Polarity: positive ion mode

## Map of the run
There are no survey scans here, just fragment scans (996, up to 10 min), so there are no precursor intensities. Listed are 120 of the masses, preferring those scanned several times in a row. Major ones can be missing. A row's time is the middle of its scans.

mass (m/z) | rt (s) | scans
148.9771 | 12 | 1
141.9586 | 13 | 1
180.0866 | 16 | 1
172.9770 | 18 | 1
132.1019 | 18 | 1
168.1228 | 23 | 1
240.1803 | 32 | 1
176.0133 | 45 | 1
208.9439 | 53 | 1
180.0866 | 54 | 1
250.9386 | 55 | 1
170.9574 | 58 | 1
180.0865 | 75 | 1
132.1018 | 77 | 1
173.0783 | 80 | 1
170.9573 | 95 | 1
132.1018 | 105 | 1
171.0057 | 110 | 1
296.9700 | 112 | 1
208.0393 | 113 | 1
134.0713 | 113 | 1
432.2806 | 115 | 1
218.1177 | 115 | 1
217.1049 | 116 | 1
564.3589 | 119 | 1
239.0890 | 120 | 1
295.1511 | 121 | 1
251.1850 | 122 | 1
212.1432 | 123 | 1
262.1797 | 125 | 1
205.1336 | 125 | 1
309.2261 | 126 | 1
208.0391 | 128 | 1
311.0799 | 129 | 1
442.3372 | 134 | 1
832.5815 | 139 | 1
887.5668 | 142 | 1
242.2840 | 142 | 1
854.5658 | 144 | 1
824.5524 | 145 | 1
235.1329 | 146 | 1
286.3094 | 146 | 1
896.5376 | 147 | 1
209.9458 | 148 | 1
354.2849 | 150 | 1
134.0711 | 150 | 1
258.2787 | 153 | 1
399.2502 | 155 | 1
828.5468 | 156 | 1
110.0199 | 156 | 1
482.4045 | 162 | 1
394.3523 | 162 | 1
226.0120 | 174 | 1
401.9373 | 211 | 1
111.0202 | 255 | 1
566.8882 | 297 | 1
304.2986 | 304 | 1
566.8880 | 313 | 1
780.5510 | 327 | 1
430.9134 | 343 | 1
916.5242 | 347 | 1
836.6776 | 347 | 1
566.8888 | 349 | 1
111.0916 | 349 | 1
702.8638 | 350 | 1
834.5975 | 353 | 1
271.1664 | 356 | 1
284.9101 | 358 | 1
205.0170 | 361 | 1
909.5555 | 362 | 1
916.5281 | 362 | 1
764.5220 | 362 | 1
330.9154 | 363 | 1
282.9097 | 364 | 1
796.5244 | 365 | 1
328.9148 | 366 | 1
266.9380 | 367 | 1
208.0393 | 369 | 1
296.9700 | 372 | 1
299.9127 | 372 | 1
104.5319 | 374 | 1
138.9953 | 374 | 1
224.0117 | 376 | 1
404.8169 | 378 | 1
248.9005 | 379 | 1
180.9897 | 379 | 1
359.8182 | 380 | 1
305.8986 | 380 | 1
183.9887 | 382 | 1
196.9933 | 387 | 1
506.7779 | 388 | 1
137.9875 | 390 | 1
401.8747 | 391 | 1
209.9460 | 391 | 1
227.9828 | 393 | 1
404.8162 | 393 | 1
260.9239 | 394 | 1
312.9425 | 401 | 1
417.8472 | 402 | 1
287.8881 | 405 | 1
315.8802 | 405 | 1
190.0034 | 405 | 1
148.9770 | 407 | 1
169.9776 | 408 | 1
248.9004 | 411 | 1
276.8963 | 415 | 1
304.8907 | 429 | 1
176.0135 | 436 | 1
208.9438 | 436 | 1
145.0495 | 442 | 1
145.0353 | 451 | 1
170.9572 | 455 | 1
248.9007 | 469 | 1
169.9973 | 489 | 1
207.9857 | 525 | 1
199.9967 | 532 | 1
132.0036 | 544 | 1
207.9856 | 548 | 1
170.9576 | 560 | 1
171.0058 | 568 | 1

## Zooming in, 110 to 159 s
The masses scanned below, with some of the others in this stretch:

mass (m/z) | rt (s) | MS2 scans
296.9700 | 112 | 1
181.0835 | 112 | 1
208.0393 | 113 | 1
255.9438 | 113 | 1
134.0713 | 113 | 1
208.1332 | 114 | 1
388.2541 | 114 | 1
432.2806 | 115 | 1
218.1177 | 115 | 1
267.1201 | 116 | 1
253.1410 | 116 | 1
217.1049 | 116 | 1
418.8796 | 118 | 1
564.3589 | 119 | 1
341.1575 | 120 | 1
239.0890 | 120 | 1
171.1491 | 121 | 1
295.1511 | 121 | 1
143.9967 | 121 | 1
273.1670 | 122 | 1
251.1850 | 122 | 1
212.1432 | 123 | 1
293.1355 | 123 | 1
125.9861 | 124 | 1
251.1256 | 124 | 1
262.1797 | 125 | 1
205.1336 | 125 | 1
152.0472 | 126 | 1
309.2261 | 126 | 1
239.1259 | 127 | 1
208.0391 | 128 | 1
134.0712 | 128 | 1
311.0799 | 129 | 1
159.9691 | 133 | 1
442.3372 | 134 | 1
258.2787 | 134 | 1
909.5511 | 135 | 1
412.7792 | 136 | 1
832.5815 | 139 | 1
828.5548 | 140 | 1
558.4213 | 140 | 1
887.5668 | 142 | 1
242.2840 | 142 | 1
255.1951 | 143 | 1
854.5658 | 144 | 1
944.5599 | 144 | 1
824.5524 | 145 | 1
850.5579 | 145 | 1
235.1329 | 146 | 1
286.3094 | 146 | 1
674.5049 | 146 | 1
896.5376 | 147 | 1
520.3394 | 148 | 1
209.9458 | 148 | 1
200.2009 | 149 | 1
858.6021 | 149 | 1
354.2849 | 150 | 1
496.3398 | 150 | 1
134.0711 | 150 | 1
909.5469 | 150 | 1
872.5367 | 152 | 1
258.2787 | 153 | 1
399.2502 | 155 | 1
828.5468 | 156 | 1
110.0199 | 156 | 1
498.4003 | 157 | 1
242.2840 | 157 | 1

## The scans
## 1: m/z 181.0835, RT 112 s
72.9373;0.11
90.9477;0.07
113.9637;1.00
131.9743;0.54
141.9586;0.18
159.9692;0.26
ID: Reads as inorganic or metal-containing ion.

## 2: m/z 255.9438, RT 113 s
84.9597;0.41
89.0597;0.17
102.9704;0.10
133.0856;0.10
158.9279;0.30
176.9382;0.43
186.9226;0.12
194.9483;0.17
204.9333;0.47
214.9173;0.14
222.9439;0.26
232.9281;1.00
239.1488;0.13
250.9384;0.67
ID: Reads as inorganic or metal-containing ion.

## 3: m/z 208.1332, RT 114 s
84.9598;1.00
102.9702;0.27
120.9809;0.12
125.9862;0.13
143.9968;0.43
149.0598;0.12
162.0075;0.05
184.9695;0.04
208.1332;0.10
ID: Ion formula probably C12H18NO2+. Some main peaks are unassigned, so the spectrum may be mixed.

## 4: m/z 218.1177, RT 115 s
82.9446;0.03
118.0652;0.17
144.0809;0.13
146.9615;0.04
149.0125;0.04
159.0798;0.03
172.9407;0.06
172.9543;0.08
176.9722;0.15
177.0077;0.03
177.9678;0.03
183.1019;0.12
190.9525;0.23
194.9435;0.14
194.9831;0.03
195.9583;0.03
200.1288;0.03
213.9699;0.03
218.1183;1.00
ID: Likely formula C13H15NO2 ([M+H]+, ion C13H16NO2+).

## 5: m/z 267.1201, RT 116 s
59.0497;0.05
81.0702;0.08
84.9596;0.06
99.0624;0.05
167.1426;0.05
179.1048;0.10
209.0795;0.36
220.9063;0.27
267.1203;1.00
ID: Ion formula probably C12H20NaO5+.
Peak formulas, by exact mass: 59.0497: C3H7O+ | 81.0702: C6H9+ (C6H11NaO5 lost) | 179.1048: C9H16NaO2+ (C3H4O3 lost) | 209.0795: C9H14NaO4+ (C3H6O lost) | 267.1203: precursor

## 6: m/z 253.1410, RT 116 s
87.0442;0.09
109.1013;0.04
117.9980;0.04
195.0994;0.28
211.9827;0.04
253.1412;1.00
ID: Likely formula C12H22O4 ([M+Na]+, ion C12H22NaO4+).
Peak formulas, by exact mass: 87.0442: C4H7O2+ (C8H15NaO2 lost) | 109.1013: C8H13+ (C4H9NaO4 lost) | 195.0994: C9H16NaO3+ (C3H6O lost) | 253.1412: precursor

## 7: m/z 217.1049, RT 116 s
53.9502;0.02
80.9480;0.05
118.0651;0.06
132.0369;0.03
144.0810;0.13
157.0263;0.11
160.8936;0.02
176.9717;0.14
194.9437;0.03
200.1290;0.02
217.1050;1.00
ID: Ion formula probably C9H14N4NaO+. This scan alone may not settle the call.

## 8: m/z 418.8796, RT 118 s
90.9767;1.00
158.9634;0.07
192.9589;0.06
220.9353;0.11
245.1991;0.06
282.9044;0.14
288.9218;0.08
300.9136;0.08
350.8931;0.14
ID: Reads as inorganic or metal-containing ion.

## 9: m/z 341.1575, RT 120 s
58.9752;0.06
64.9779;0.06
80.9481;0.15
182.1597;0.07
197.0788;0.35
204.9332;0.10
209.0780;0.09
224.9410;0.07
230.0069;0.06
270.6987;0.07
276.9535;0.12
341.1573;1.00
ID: Ion formula probably C15H26NaO7+. This scan alone may not settle the call.

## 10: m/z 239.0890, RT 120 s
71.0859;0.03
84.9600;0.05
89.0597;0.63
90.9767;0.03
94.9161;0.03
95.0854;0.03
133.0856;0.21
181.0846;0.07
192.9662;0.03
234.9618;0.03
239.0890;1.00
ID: Likely formula C10H16O5 ([M+Na]+, ion C10H16NaO5+). This scan alone may not settle the call.
Peak formulas, by exact mass: 71.0859: C5H11+ (C5H5NaO5 lost) | 89.0597: C4H9O2+ (C6H7NaO3 lost) | 95.0854: C7H11+ (C3H5NaO5 lost) | 133.0856: C6H13O3+ (C4H3NaO2 lost) | 239.0890: precursor

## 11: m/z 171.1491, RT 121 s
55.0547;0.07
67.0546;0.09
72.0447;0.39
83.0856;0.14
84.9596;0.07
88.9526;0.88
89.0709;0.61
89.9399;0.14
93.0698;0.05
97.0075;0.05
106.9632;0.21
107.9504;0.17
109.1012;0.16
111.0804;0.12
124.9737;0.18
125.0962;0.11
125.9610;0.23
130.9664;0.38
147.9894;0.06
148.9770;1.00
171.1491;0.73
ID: Ion formula C9H19N2O+; adduct and structure open. Some main peaks are unassigned, so the spectrum may be mixed.

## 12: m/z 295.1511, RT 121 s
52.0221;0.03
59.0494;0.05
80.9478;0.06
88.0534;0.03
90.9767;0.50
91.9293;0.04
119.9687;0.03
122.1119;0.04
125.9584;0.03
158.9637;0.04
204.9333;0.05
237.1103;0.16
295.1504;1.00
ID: Ion formula probably C14H24NaO5+. This scan alone may not settle the call.

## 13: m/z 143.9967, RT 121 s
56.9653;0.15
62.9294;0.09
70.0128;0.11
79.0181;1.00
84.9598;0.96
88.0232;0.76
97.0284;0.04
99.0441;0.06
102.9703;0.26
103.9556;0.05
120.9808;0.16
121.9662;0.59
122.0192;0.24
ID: Reads as inorganic or metal-containing ion. This scan alone may not settle the call.

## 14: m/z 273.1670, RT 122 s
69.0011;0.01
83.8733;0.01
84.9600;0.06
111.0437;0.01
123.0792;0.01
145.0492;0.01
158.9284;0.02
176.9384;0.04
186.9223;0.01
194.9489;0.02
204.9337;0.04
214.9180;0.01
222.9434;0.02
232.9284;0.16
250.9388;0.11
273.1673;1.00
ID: Ion formula C12H26NaO5+; adduct and structure open. Another ion of the same compound would help confirm this.

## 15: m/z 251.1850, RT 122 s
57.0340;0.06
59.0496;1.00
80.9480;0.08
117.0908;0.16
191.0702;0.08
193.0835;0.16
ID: Tentatively Tetrapropylene glycol, CC(O)COC(C)COC(C)COC(C)CO or a related isomer (C12H26O5, [M+H]+). Likely class: Organooxygen compounds.
Ranked candidates for C12H26O5 [M+H]+: Tetrapropylene glycol, CC(O)COC(C)COC(C)COC(C)CO, p=32% | CC(O)COCC(C)OC(C)COCC(C)O, p=7% | 1-[2-[2-(2-hydroxypropoxy)propoxy]propoxy]propan-2-ol, CC(O)COCC(C)OCC(C)OCC(C)O, p=6% | 3-[3-[3-(3-hydroxypropoxy)propoxy]propoxy]propan-1-ol, OCCCOCCCOCCCOCCCO, p=4% | something else, p=51%
Peak formulas, by exact mass: 57.0340: C3H5O+ | 59.0496: C3H7O+ (C9H20O4 lost) | 117.0908: C6H13O2+ (C6H14O3 lost)

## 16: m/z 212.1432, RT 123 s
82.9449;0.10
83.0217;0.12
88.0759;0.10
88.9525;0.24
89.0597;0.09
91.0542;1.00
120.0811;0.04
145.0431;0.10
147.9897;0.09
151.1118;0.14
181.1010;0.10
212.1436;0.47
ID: Ion formula C15H18N+; adduct and structure open. Likely class: Benzene and substituted derivatives.
Peak formulas, by exact mass: 91.0542: C7H7+ (C8H11N lost) | 120.0811: C8H10N+ (C7H8 lost) | 181.1010: C14H13+ (CH5N lost) | 212.1436: precursor

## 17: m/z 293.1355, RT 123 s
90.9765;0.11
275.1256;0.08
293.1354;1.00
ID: Ion formula probably C14H22NaO5+. Another ion of the same compound would help confirm this.

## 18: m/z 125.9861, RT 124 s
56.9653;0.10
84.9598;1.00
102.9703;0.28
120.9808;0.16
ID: Likely calcium adduct ion: CaC3H4NO2+.

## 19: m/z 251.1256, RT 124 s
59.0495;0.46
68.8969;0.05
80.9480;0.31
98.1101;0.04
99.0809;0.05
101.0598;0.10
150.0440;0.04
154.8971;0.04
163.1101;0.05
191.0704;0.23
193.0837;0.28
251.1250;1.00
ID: Ion formula probably C12H20NaO4+.
Peak formulas, by exact mass: 59.0495: C3H7O+ (C9H13NaO3 lost) | 99.0809: C6H11O+ (C6H9NaO3 lost) | 101.0598: C5H9O2+ (C7H11NaO2 lost) | 163.1101: C9H16NaO+ (C3H4O3 lost) | 193.0837: C9H14NaO3+ (C3H6O lost) | 251.1250: precursor

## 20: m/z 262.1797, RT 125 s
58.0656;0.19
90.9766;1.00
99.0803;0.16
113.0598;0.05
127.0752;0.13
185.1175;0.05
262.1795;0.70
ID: Ion formula C16H24NO2+; adduct and structure open. This scan alone may not settle the call.

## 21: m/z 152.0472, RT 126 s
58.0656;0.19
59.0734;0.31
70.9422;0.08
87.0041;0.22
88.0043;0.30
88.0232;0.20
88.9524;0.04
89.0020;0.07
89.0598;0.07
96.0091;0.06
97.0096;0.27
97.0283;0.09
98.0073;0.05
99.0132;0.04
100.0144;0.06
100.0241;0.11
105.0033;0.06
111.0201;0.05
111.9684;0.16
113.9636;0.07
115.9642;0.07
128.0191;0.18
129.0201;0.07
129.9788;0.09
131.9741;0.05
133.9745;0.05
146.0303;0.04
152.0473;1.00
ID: No confident formula. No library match.

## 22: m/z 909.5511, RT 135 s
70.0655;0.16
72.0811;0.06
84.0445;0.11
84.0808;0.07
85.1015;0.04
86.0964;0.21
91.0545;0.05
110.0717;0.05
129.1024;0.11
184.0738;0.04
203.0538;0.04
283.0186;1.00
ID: No confident formula. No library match.

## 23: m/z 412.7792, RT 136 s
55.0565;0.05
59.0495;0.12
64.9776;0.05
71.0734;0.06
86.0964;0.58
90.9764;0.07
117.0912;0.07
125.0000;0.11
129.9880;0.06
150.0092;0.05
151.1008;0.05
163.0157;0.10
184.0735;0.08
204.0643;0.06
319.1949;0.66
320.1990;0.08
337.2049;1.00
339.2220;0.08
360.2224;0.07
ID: No confident formula. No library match.

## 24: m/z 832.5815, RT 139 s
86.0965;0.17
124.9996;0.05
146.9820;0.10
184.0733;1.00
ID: [M+H]+ of PC 40:7, C48H82NO8P.
Peak formulas, by exact mass: 86.0965: C5H12N+ | 124.9996: C2H6O4P+ | 184.0733: C5H15NO4P+

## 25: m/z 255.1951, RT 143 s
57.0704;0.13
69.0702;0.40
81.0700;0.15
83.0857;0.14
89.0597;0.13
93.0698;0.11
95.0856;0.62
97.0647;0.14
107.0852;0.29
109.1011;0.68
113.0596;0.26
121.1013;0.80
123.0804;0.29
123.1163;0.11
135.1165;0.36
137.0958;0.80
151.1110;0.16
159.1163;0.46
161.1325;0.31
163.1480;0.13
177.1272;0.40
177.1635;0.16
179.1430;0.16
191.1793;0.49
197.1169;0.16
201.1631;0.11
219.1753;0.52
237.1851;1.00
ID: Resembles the [M+H]+ spectrum of 1-methyl-4-(6-methylhept-5-en-2-yl)-2,3-dioxabicyclo[2.2.2]oct-5-ene (CC(C)=CCCC(C)C12C=CC(C)(CC1)OO2, m/z 237.1849); the precursor differs by +H2O. (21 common, 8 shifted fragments) That gives C15H27O3+. The formula is firmer than the structure.
Peak formulas, by exact mass: 57.0704: C4H9+ (C11H18O3 lost) | 69.0702: C5H9+ (C10H18O3 lost) | 81.0700: C6H9+ (C9H18O3 lost) | 83.0857: C6H11+ (C9H16O3 lost) | 93.0698: C7H9+ (C8H18O3 lost) | 95.0856: C7H11+ (C8H16O3 lost) | 97.0647: C6H9O+ (C9H18O2 lost) | 107.0852: C8H11+ (C7H16O3 lost) | 109.1011: C8H13+ (C7H14O3 lost) | 113.0596: C6H9O2+ (C9H18O lost) | 121.1013: C9H13+ (C6H14O3 lost) | 123.0804: C8H11O+ (C7H16O2 lost) | 123.1163: C9H15+ (C6H12O3 lost) | 135.1165: C10H15+ (C5H12O3 lost) | 137.0958: C9H13O+ (C6H14O2 lost) | 151.1110: C10H15O+ (C5H12O2 lost) | 159.1163: C12H15+ | 161.1325: C12H17+ | 177.1272: C12H17O+ | 177.1635: C13H21+ (C2H6O3 lost) | 179.1430: C12H19O+ (C3H8O2 lost) | 191.1793: C14H23+ (CH2O2 + H2O lost) | 201.1631: C15H21+ (3 H2O lost) | 219.1753: C15H23O+ (2 H2O lost) | 237.1851: C15H25O2+ (H2O lost)

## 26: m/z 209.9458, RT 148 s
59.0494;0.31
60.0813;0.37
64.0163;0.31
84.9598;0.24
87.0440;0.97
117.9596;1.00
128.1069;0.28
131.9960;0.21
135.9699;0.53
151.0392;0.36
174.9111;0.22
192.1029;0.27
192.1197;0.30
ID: Reads as inorganic or metal-containing ion. This scan alone may not settle the call.

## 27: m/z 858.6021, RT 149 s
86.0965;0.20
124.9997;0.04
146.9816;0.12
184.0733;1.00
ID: Likely formula C50H84NO8P ([M+H]+, ion C50H85NO8P+). Likely class: Glycerophospholipids.
Peak formulas, by exact mass: 86.0965: C5H12N+ | 124.9997: C2H6O4P+ | 184.0733: C5H15NO4P+

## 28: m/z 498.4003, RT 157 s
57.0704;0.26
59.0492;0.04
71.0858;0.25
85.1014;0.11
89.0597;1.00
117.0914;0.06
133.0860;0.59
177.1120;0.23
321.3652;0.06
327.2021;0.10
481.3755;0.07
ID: Likely formula C25H52O8 ([M+NH4]+, ion C25H56NO8+).
Peak formulas, by exact mass: 57.0704: C4H9+ | 59.0492: C3H7O+ | 71.0858: C5H11+ | 85.1014: C6H13+ | 89.0597: C4H9O2+ | 117.0914: C6H13O2+ | 133.0860: C6H13O3+ | 177.1120: C8H17O4+ | 327.2021: C14H31O8+ (C11H25N lost) | 481.3755: C25H53O8+ (NH3 lost)

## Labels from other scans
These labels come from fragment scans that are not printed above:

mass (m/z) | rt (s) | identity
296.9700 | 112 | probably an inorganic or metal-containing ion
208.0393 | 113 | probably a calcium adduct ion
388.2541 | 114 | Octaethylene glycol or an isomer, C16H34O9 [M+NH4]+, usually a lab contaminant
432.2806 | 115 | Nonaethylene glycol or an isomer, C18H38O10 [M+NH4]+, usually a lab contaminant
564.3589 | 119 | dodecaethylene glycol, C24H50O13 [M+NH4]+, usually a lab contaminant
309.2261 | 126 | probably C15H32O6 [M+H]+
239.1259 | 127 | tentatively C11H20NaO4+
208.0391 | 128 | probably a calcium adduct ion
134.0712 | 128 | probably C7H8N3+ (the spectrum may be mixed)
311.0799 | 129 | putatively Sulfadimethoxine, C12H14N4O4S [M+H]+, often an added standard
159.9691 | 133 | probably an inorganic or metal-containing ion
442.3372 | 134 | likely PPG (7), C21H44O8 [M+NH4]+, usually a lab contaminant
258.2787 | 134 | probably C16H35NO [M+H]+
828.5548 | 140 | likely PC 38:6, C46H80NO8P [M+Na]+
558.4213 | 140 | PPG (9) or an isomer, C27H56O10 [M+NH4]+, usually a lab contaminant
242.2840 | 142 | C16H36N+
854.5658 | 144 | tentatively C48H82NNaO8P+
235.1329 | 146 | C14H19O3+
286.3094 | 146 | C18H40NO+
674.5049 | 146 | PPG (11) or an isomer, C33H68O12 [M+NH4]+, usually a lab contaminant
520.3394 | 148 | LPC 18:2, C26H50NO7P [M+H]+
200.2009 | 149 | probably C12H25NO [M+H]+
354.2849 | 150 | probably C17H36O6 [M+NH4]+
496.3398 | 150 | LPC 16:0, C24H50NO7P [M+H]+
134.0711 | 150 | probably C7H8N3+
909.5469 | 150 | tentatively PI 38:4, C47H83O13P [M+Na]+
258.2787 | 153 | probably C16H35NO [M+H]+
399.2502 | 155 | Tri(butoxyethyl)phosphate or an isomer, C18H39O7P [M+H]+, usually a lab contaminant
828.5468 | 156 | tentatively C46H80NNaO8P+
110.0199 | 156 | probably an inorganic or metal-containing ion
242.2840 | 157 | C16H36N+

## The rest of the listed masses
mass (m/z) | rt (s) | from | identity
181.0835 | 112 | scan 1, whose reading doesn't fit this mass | unknown
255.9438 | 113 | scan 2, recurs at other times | probably an inorganic or metal-containing ion (perhaps background, or a peak's tail)
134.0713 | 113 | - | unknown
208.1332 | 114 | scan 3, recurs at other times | tentatively C12H18NO2+ (the spectrum may be mixed) (perhaps background, or a peak's tail)
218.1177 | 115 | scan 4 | probably C13H15NO2 [M+H]+
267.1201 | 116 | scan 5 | tentatively C12H20NaO5+
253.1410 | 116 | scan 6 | probably C12H22O4 [M+Na]+
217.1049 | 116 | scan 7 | tentatively C9H14N4NaO+
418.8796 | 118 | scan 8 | probably an inorganic or metal-containing ion
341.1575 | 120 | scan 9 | tentatively C15H26NaO7+
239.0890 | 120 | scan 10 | probably C10H16O5 [M+Na]+
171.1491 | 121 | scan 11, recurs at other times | probably C9H19N2O+ (the spectrum may be mixed) (perhaps background, or a peak's tail)
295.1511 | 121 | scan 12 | tentatively C14H24NaO5+
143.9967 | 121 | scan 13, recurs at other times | probably an inorganic or metal-containing ion (perhaps background, or a peak's tail)
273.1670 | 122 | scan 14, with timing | probably [M+Na]+ of the molecule that gives 251.1850 (tentatively Tetrapropylene glycol or an isomer), usually a lab contaminant
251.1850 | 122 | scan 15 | tentatively Tetrapropylene glycol or an isomer, C12H26O5 [M+H]+, usually a lab contaminant
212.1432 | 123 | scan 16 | C15H18N+
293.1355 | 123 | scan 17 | tentatively C14H22NaO5+
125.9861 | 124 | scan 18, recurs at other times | probably a calcium adduct ion (perhaps background, or a peak's tail)
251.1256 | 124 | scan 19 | tentatively C12H20NaO4+
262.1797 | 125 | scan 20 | probably C16H24NO2+
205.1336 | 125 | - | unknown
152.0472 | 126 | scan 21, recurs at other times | unknown (perhaps background, or a peak's tail)
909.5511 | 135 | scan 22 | unknown
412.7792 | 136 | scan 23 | unknown
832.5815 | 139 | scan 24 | PC 40:7, C48H82NO8P [M+H]+
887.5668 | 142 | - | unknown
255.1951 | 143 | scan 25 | C15H27O3+
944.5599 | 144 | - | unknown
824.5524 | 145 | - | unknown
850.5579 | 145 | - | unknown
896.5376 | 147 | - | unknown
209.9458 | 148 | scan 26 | probably an inorganic or metal-containing ion
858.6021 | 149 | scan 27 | probably C50H84NO8P [M+H]+
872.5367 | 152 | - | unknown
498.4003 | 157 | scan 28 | probably C25H52O8 [M+NH4]+

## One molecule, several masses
- At 122 s, 2 masses probably come from one molecule, tentatively Tetrapropylene glycol or an isomer (C12H26O5), usually a lab contaminant: 251.1850 [M+H]+ and 273.1670 [M+Na]+.